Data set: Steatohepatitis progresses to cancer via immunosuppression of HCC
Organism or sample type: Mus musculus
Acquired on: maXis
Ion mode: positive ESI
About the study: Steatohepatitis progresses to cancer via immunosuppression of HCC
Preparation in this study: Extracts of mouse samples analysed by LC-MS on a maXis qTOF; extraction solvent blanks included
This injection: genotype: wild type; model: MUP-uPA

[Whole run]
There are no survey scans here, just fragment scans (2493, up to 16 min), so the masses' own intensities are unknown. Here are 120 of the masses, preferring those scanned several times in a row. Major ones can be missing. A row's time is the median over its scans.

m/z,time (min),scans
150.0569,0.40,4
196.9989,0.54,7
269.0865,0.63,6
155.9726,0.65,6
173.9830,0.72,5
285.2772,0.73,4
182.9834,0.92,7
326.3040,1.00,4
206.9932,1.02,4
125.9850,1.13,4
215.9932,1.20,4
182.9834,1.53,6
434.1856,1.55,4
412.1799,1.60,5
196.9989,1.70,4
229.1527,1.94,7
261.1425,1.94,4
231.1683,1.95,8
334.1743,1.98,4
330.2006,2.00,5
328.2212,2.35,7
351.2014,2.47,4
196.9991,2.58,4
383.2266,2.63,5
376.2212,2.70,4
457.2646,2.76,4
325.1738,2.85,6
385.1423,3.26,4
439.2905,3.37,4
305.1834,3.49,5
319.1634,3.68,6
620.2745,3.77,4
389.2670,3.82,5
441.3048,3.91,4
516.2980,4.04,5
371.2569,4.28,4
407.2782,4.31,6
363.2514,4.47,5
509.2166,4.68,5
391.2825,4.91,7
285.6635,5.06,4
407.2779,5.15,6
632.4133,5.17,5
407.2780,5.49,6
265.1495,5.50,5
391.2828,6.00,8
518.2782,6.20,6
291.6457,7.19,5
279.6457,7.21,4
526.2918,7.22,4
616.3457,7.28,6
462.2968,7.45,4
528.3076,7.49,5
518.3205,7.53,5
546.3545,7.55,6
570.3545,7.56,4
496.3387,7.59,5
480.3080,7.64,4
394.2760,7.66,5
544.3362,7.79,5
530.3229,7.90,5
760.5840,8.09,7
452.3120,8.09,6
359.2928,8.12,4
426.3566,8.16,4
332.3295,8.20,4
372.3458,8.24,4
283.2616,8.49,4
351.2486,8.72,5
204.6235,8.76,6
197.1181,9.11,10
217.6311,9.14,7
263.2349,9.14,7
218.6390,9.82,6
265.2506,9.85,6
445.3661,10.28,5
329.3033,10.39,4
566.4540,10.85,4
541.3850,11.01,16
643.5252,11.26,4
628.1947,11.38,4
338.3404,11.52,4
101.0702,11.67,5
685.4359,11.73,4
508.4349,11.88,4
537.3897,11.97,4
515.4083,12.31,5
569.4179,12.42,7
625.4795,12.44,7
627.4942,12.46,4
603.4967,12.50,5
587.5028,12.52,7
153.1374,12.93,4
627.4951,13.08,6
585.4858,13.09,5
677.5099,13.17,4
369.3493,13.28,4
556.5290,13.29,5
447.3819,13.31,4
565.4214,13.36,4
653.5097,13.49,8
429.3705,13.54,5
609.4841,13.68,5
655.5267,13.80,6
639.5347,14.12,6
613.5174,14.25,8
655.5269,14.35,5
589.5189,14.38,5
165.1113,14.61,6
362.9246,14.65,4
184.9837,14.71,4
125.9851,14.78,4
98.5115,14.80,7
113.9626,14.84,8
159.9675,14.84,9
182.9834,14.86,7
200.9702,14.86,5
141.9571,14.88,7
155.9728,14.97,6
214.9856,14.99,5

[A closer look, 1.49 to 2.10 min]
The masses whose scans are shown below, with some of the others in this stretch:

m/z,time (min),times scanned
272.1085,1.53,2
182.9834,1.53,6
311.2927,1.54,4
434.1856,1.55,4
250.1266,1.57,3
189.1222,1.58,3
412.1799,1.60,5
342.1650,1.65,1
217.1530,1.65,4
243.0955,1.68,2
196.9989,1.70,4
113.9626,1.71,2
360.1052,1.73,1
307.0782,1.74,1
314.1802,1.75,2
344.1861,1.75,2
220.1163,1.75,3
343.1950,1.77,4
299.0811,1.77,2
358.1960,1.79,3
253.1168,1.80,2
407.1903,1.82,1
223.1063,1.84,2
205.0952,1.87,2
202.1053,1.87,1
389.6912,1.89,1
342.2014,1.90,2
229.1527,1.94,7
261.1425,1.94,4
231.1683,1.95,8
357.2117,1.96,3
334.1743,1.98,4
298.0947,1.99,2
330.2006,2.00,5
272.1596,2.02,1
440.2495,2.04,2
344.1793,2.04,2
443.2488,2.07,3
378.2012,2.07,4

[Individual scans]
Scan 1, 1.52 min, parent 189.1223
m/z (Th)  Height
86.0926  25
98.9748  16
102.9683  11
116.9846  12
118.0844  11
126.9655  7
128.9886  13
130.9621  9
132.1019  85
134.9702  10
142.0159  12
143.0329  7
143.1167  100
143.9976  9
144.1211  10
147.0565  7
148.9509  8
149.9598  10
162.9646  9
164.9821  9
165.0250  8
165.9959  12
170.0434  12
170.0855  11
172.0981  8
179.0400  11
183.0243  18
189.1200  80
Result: C8H17N2O3+; most likely C8H16N2O3 as [M+H]+. No structure assigned. Confidence 0.95.
Annotated peaks: m/z 118.0844 C5H12NO2+ (C3H5NO lost) | m/z 132.1019 C6H14NO2+ (C2H3NO lost) | m/z 143.1167 C7H15N2O+ (CH2O2 lost) | m/z 189.1200 C8H17N2O3+ (precursor)
Chance of each structure for C8H16N2O3 [M+H]+: Gly-Leu, CC(C)CC(NC(=O)CN)C(=O)O 26% | Gly-Ile, CCC(C)C(NC(=O)CN)C(=O)O 6% | something else 68%

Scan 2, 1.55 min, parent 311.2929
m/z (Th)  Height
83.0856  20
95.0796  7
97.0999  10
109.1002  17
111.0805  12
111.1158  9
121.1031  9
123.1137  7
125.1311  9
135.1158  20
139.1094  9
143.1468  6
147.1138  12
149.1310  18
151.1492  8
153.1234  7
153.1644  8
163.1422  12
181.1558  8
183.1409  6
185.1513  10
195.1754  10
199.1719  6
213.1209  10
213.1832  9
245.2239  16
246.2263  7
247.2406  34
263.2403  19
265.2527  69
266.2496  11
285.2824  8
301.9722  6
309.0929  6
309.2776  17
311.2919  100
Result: C20H39O2+; most likely C20H38O2 as [M+H]+. No structure assigned. Confidence 0.90. Likely class: Fatty Acyls.
Annotated peaks: m/z 83.0856 C6H11+ | m/z 97.0999 C7H13+ | m/z 109.1002 C8H13+ | m/z 111.0805 C7H11O+ | m/z 111.1158 C8H15+ | m/z 125.1311 C9H17+ | m/z 135.1158 C10H15+ | m/z 139.1094 C9H15O+ | m/z 147.1138 C11H15+ | m/z 149.1310 C11H17+ | m/z 153.1644 C11H21+ | m/z 181.1558 C12H21O+ | m/z 185.1513 C11H21O2+ | m/z 213.1832 C13H25O2+ (C7H14 lost) | m/z 245.2239 C18H29+ | m/z 247.2406 C18H31+ | m/z 265.2527 C18H33O+ (C2H6O lost) | m/z 311.2919 C20H39O2+ (precursor)

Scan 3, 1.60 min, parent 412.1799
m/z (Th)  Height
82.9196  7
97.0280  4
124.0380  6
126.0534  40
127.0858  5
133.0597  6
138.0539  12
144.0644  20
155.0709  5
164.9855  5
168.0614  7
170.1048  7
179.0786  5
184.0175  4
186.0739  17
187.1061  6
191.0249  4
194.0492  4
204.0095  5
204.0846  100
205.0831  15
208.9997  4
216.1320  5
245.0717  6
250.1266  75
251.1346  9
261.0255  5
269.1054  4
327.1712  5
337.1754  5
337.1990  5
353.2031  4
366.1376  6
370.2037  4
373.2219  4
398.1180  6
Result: C16H30NO11+; most likely C16H29NO11 as [M+H]+. No structure assigned. Confidence 0.95.
Annotated peaks: m/z 97.0280 C5H5O2+ | m/z 124.0380 C6H6NO2+ | m/z 126.0534 C6H8NO2+ | m/z 138.0539 C7H8NO2+ | m/z 144.0644 C6H10NO3+ | m/z 155.0709 C8H11O3+ | m/z 186.0739 C8H12NO4+ | m/z 204.0846 C8H14NO5+ | m/z 205.0831 C12H13O3+ | m/z 250.1266 C10H20NO6+ | m/z 366.1376 C14H24NO10+ (C2H6O lost)
Chance of each structure for C16H29NO11 [M+H]+: CCOC1OC(CO)C(O)C(OC2OC(CO)C(O)C(O)C2O)C1NC(C)=O (in silico) 16% | CCOC1OC(CO)C(O)C(OC2OC(CO)C(O)C(O)C2NC(C)=O)C1O 3% | something else 81%

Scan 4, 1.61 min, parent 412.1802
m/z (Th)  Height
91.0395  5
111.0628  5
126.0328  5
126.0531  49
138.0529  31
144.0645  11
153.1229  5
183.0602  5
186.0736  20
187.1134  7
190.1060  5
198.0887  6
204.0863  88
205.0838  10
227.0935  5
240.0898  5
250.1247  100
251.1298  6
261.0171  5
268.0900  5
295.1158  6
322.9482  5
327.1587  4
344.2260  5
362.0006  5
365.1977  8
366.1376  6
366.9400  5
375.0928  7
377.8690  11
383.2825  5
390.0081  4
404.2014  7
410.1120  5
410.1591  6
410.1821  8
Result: C16H30NO11+; most likely C16H29NO11 as [M+H]+. No structure assigned. Confidence 0.94.
Annotated peaks: m/z 91.0395 C3H7O3+ | m/z 126.0531 C6H8NO2+ | m/z 138.0529 C7H8NO2+ | m/z 144.0645 C6H10NO3+ | m/z 186.0736 C8H12NO4+ | m/z 190.1060 C8H16NO4+ | m/z 198.0887 C13H12NO+ | m/z 204.0863 C8H14NO5+ | m/z 205.0838 C12H13O3+ | m/z 250.1247 C10H20NO6+ | m/z 295.1158 C15H19O6+ | m/z 327.1587 C13H27O9+ (C3H3NO2 lost) | m/z 366.1376 C14H24NO10+ (C2H6O lost)
Chance of each structure for C16H29NO11 [M+H]+: CCOC1OC(CO)C(O)C(OC2OC(CO)C(O)C(O)C2O)C1NC(C)=O (in silico) 16% | CCOC1OC(CO)C(O)C(OC2OC(CO)C(O)C(O)C2NC(C)=O)C1O 3% | something else 81%

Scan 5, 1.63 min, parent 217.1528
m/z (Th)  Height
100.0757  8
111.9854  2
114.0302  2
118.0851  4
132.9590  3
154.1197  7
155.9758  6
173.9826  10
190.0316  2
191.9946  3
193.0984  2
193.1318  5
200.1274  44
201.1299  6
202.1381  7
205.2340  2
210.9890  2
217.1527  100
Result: C10H21N2O3+; most likely C10H20N2O3 as [M+H]+. No structure assigned. Confidence 0.95.
Annotated peaks: m/z 100.0757 C5H10NO+ | m/z 118.0851 C5H12NO2+ (C5H9NO lost) | m/z 154.1197 C9H16NO+ (CH5NO2 lost) | m/z 200.1274 C10H18NO3+ (NH3 lost) | m/z 217.1527 C10H21N2O3+ (precursor)
Chance of each structure for C10H20N2O3 [M+H]+: 2-(5-aminopentanoylamino)-3-methylbutanoic acid, CC(C)C(NC(=O)CCCCN)C(=O)O 18% | something else 82%

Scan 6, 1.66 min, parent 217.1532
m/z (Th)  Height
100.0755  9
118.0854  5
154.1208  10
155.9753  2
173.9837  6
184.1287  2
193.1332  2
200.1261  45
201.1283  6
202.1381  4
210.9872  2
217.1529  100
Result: C10H21N2O3+; most likely C10H20N2O3 as [M+H]+. No structure assigned. Confidence 0.97. Likely class: Carboxylic acids and derivatives.
Annotated peaks: m/z 100.0755 C5H10NO+ | m/z 118.0854 C5H12NO2+ (C5H9NO lost) | m/z 154.1208 C9H16NO+ (CH5NO2 lost) | m/z 200.1261 C10H18NO3+ (NH3 lost) | m/z 217.1529 C10H21N2O3+ (precursor)
Chance of each structure for C10H20N2O3 [M+H]+: 2-(5-aminopentanoylamino)-3-methylbutanoic acid, CC(C)C(NC(=O)CCCCN)C(=O)O 18% | something else 82%

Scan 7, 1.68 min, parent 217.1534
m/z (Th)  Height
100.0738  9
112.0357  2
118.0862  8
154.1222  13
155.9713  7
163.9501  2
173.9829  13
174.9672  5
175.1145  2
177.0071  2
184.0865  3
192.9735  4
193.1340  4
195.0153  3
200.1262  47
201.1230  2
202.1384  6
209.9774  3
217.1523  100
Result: C10H21N2O3+; most likely C10H20N2O3 as [M+H]+. No structure assigned. Confidence 0.95.
Annotated peaks: m/z 100.0738 C5H10NO+ | m/z 118.0862 C5H12NO2+ (C5H9NO lost) | m/z 154.1222 C9H16NO+ (CH5NO2 lost) | m/z 200.1262 C10H18NO3+ (NH3 lost) | m/z 201.1230 C9H17N2O3+ (CH4 lost) | m/z 217.1523 C10H21N2O3+ (precursor)
Chance of each structure for C10H20N2O3 [M+H]+: 2-(5-aminopentanoylamino)-3-methylbutanoic acid, CC(C)C(NC(=O)CCCCN)C(=O)O 18% | something else 82%

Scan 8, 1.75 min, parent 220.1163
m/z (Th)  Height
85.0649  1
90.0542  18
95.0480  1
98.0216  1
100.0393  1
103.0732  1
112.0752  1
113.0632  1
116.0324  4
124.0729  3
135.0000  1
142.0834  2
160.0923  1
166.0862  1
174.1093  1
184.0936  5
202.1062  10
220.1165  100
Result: C9H17NO5, seen as [M+H]+. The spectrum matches pantothenic acid, CC(C)(CO)C(O)C(=O)NCCC(=O)O (MSI level 2).
Annotated peaks: m/z 85.0649 C5H9O+ | m/z 90.0542 C3H8NO2+ | m/z 95.0480 C6H7O+ | m/z 98.0216 C4H4NO2+ | m/z 100.0393 C4H6NO2+ | m/z 103.0732 C5H11O2+ | m/z 116.0324 C4H6NO3+ | m/z 124.0729 C7H10NO+ | m/z 142.0834 C7H12NO2+ (C2H6O3 lost) | m/z 166.0862 C9H12NO2+ (3 H2O lost) | m/z 174.1093 C8H16NO3+ (CH2O2 lost) | m/z 184.0936 C9H14NO3+ (2 H2O lost) | m/z 202.1062 C9H16NO4+ (H2O lost) | m/z 220.1165 C9H18NO5+ (precursor)

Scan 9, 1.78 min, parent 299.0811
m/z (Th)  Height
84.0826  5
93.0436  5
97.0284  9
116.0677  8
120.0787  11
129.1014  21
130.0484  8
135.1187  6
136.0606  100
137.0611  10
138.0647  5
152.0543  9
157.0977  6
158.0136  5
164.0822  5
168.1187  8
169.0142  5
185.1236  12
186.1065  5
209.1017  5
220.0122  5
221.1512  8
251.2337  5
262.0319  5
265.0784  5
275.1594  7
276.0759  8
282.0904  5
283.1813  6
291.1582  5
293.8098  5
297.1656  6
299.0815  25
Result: Candidate ion formulas, none certain: C11H15N4O4S+, score 0.09.

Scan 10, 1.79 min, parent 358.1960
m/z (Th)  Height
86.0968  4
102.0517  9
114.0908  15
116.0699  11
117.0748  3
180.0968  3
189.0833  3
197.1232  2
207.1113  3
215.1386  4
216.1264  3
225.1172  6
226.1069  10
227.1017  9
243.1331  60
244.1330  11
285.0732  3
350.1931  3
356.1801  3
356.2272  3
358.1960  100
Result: C16H28N3O6+; most likely C16H27N3O6 as [M+H]+. No structure assigned. Confidence 0.95. Likely class: Carboxylic acids and derivatives.
Annotated peaks: m/z 86.0968 C5H12N+ | m/z 114.0908 C6H12NO+ | m/z 116.0699 C5H10NO2+ | m/z 180.0968 C5H14N3O4+ | m/z 189.0833 C7H13N2O4+ | m/z 207.1113 C11H15N2O2+ | m/z 215.1386 C10H19N2O3+ | m/z 226.1069 C11H16NO4+ | m/z 227.1017 C10H15N2O4+ | m/z 243.1331 C11H19N2O4+ | m/z 244.1330 C15H18NO2+ | m/z 358.1960 C16H28N3O6+ (precursor)
Chance of each structure for C16H27N3O6 [M+H]+: NCCCCCC(=O)NC(CCC(=O)O)C(=O)N1CCCC1C(=O)O (in silico) 17% | something else 83%

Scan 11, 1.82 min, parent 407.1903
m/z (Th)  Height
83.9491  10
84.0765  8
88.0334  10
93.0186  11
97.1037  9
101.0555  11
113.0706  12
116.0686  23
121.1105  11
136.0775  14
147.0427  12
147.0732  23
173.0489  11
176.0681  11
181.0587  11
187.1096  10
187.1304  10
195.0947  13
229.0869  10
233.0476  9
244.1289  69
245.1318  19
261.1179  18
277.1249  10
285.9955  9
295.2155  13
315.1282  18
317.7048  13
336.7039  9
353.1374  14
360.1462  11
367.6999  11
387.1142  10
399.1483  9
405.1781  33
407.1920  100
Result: Low-mass fragments fit 116.0686 C5H10NO2+, 113.0706 C5H9N2O+.

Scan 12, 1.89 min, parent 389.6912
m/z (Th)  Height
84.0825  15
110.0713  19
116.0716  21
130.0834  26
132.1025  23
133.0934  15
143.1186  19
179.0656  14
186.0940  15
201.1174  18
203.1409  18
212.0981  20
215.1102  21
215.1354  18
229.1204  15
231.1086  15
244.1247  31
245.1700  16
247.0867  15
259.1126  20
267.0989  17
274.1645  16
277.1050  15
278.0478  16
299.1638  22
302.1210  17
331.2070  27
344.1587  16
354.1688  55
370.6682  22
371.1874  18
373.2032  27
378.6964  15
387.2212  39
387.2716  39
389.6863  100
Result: Low-mass fragments fit 143.1186 C7H15N2O+, 132.1025 C6H14NO2+.

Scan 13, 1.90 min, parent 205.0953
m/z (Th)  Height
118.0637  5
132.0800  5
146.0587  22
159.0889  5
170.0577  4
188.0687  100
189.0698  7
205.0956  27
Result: Putatively Tryptophan (C11H12N2O2, [M+H]+): NC(Cc1c[nH]c2ccccc12)C(=O)O Alternative with the same formula: O=C(O)CNCc1c[nH]c2ccccc12.
Annotated peaks: m/z 118.0637 C8H8N+ (C3H5NO2 lost) | m/z 132.0800 C9H10N+ (C2H3NO2 lost) | m/z 146.0587 C9H8NO+ (C2H5NO lost) | m/z 159.0889 C10H11N2+ (CH2O2 lost) | m/z 170.0577 C11H8NO+ (H2O + NH3 lost) | m/z 188.0687 C11H10NO2+ (NH3 lost) | m/z 205.0956 C11H13N2O2+ (precursor)

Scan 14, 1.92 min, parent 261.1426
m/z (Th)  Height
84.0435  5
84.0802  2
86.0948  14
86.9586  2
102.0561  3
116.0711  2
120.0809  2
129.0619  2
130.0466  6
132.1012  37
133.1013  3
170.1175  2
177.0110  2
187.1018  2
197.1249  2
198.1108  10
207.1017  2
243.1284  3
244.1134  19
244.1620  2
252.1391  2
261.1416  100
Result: [M+H]+ of C11H20N2O5. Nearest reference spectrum gamma-Glutamylleucine, CC(C)CC(N=C(O)CCC(N)C(=O)O)C(=O)O; the fit is partial, so an isomer is as likely.
Annotated peaks: m/z 84.0435 C4H6NO+ | m/z 86.0948 C5H12N+ | m/z 102.0561 C4H8NO2+ | m/z 132.1012 C6H14NO2+ | m/z 170.1175 C9H16NO2+ (C2H5NO3 lost) | m/z 198.1108 C10H16NO3+ (CH5NO2 lost) | m/z 244.1134 C11H18NO5+ (NH3 lost) | m/z 261.1416 C11H21N2O5+ (precursor)

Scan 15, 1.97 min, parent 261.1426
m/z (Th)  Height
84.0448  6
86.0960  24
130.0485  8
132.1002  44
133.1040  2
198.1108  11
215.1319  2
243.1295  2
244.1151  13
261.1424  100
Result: Neutral formula C11H20N2O5 ([M+H]+); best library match gamma-Glutamylleucine, SMILES NC(CCC(O)=NC(CC(C)C)C(=O)O)C(=O)O. Regioisomers cannot be ruled out by MS2.
Annotated peaks: m/z 84.0448 C4H6NO+ | m/z 86.0960 C5H12N+ | m/z 130.0485 C5H8NO3+ | m/z 132.1002 C6H14NO2+ | m/z 198.1108 C10H16NO3+ (CH5NO2 lost) | m/z 243.1295 C11H19N2O4+ (H2O lost) | m/z 244.1151 C11H18NO5+ (NH3 lost) | m/z 261.1424 C11H21N2O5+ (precursor)

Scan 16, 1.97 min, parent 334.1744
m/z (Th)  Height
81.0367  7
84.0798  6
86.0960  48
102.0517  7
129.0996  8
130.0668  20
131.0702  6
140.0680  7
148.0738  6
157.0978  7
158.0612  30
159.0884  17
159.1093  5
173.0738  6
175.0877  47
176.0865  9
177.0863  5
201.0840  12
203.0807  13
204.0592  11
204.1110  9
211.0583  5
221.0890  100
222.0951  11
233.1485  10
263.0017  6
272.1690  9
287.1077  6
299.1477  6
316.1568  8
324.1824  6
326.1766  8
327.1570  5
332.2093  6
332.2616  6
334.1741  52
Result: C17H24N3O4+; most likely C17H23N3O4 as [M+H]+. No structure assigned. Confidence 0.91.
Annotated peaks: m/z 84.0798 C5H10N+ | m/z 86.0960 C5H12N+ | m/z 129.0996 C6H13N2O+ | m/z 140.0680 C7H10NO2+ | m/z 148.0738 C9H10NO+ | m/z 157.0978 C7H13N2O2+ | m/z 177.0863 C6H13N2O4+ | m/z 201.0840 C8H13N2O4+ | m/z 203.0807 C11H11N2O2+ | m/z 204.1110 C11H14N3O+ | m/z 221.0890 C11H13N2O3+ | m/z 334.1741 C17H24N3O4+ (precursor)
Chance of each structure for C17H23N3O4 [M+H]+: CC(C)CC(N)C(=O)NC(CC1C(=O)Nc2ccccc21)C(=O)O (in silico) 11% | something else 89%

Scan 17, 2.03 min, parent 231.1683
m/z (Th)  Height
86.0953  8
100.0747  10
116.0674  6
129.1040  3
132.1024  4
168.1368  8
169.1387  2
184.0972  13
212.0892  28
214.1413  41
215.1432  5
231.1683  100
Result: The ion is C11H23N2O3+. Possibly formed in the source. Confidence 1.00.
Annotated peaks: m/z 86.0953 C5H12N+ | m/z 100.0747 C5H10NO+ | m/z 132.1024 C6H14NO2+ (C5H9NO lost) | m/z 168.1368 C10H18NO+ (CH5NO2 lost) | m/z 214.1413 C11H20NO3+ (NH3 lost) | m/z 231.1683 C11H23N2O3+ (precursor)

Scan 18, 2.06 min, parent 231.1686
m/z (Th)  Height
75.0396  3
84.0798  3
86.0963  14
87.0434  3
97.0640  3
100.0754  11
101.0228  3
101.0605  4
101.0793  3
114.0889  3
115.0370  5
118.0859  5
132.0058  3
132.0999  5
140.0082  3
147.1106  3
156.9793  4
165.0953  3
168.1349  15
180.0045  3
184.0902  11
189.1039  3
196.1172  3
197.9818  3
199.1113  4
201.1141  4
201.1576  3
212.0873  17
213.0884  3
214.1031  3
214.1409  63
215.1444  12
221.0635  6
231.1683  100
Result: The ion is C11H23N2O3+. Possibly formed in the source. Confidence 1.00.
Annotated peaks: m/z 84.0798 C5H10N+ | m/z 86.0963 C5H12N+ | m/z 87.0434 C4H7O2+ | m/z 97.0640 C6H9O+ | m/z 100.0754 C5H10NO+ | m/z 101.0228 C4H5O3+ | m/z 101.0605 C5H9O2+ | m/z 114.0889 C6H12NO+ | m/z 115.0370 C5H7O3+ | m/z 118.0859 C5H12NO2+ | m/z 132.0999 C6H14NO2+ (C5H9NO lost) | m/z 147.1106 C6H15N2O2+ (C5H8O lost) | m/z 201.1576 C10H21N2O2+ (CH2O lost) | m/z 214.1409 C11H20NO3+ (NH3 lost) | m/z 231.1683 C11H23N2O3+ (precursor)

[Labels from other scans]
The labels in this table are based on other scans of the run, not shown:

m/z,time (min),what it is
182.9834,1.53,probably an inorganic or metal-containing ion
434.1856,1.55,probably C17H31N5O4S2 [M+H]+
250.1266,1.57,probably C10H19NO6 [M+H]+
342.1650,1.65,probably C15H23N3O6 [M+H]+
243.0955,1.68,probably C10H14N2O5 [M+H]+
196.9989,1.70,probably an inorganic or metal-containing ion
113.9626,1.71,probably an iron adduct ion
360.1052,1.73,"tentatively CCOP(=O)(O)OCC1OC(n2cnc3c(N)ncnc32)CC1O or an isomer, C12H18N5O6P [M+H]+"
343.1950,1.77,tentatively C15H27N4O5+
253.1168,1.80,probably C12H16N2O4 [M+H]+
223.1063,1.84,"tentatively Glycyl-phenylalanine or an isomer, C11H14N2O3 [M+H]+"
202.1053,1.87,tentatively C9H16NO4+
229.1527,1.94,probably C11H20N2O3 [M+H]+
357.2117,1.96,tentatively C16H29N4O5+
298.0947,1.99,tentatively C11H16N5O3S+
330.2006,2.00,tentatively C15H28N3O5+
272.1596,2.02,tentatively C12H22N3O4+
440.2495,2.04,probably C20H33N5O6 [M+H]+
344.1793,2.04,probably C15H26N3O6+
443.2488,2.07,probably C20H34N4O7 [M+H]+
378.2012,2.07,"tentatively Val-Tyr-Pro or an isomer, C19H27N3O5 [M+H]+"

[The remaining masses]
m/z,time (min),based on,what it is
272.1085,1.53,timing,probably [M+Na]+ of the molecule that gives 250.1266 (C10H19NO6)
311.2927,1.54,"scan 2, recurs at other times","probably C20H38O2 [M+H]+ (perhaps background, or a peak's tail)"
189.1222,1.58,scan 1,probably C8H16N2O3 [M+H]+
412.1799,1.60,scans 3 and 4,probably C16H29NO11 [M+H]+
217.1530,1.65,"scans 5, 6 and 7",probably C10H20N2O3 [M+H]+
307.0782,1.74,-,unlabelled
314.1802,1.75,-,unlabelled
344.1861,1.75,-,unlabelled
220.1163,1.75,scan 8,"putatively pantothenic acid, C9H17NO5 [M+H]+"
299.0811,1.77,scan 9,unlabelled
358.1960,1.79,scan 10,probably C16H27N3O6 [M+H]+
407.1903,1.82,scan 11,unlabelled
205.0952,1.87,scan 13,"putatively Tryptophan or an isomer, C11H12N2O2 [M+H]+"
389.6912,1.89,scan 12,unlabelled
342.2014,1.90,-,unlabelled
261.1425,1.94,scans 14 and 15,"putatively gamma-Glutamylleucine or an isomer, C11H20N2O5 [M+H]+"
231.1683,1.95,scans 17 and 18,C11H23N2O3+
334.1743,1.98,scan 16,probably C17H23N3O4 [M+H]+

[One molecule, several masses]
- At 1.57 min, 2 masses probably come from one molecule, C10H19NO6: 250.1266 [M+H]+ and 272.1085 [M+Na]+.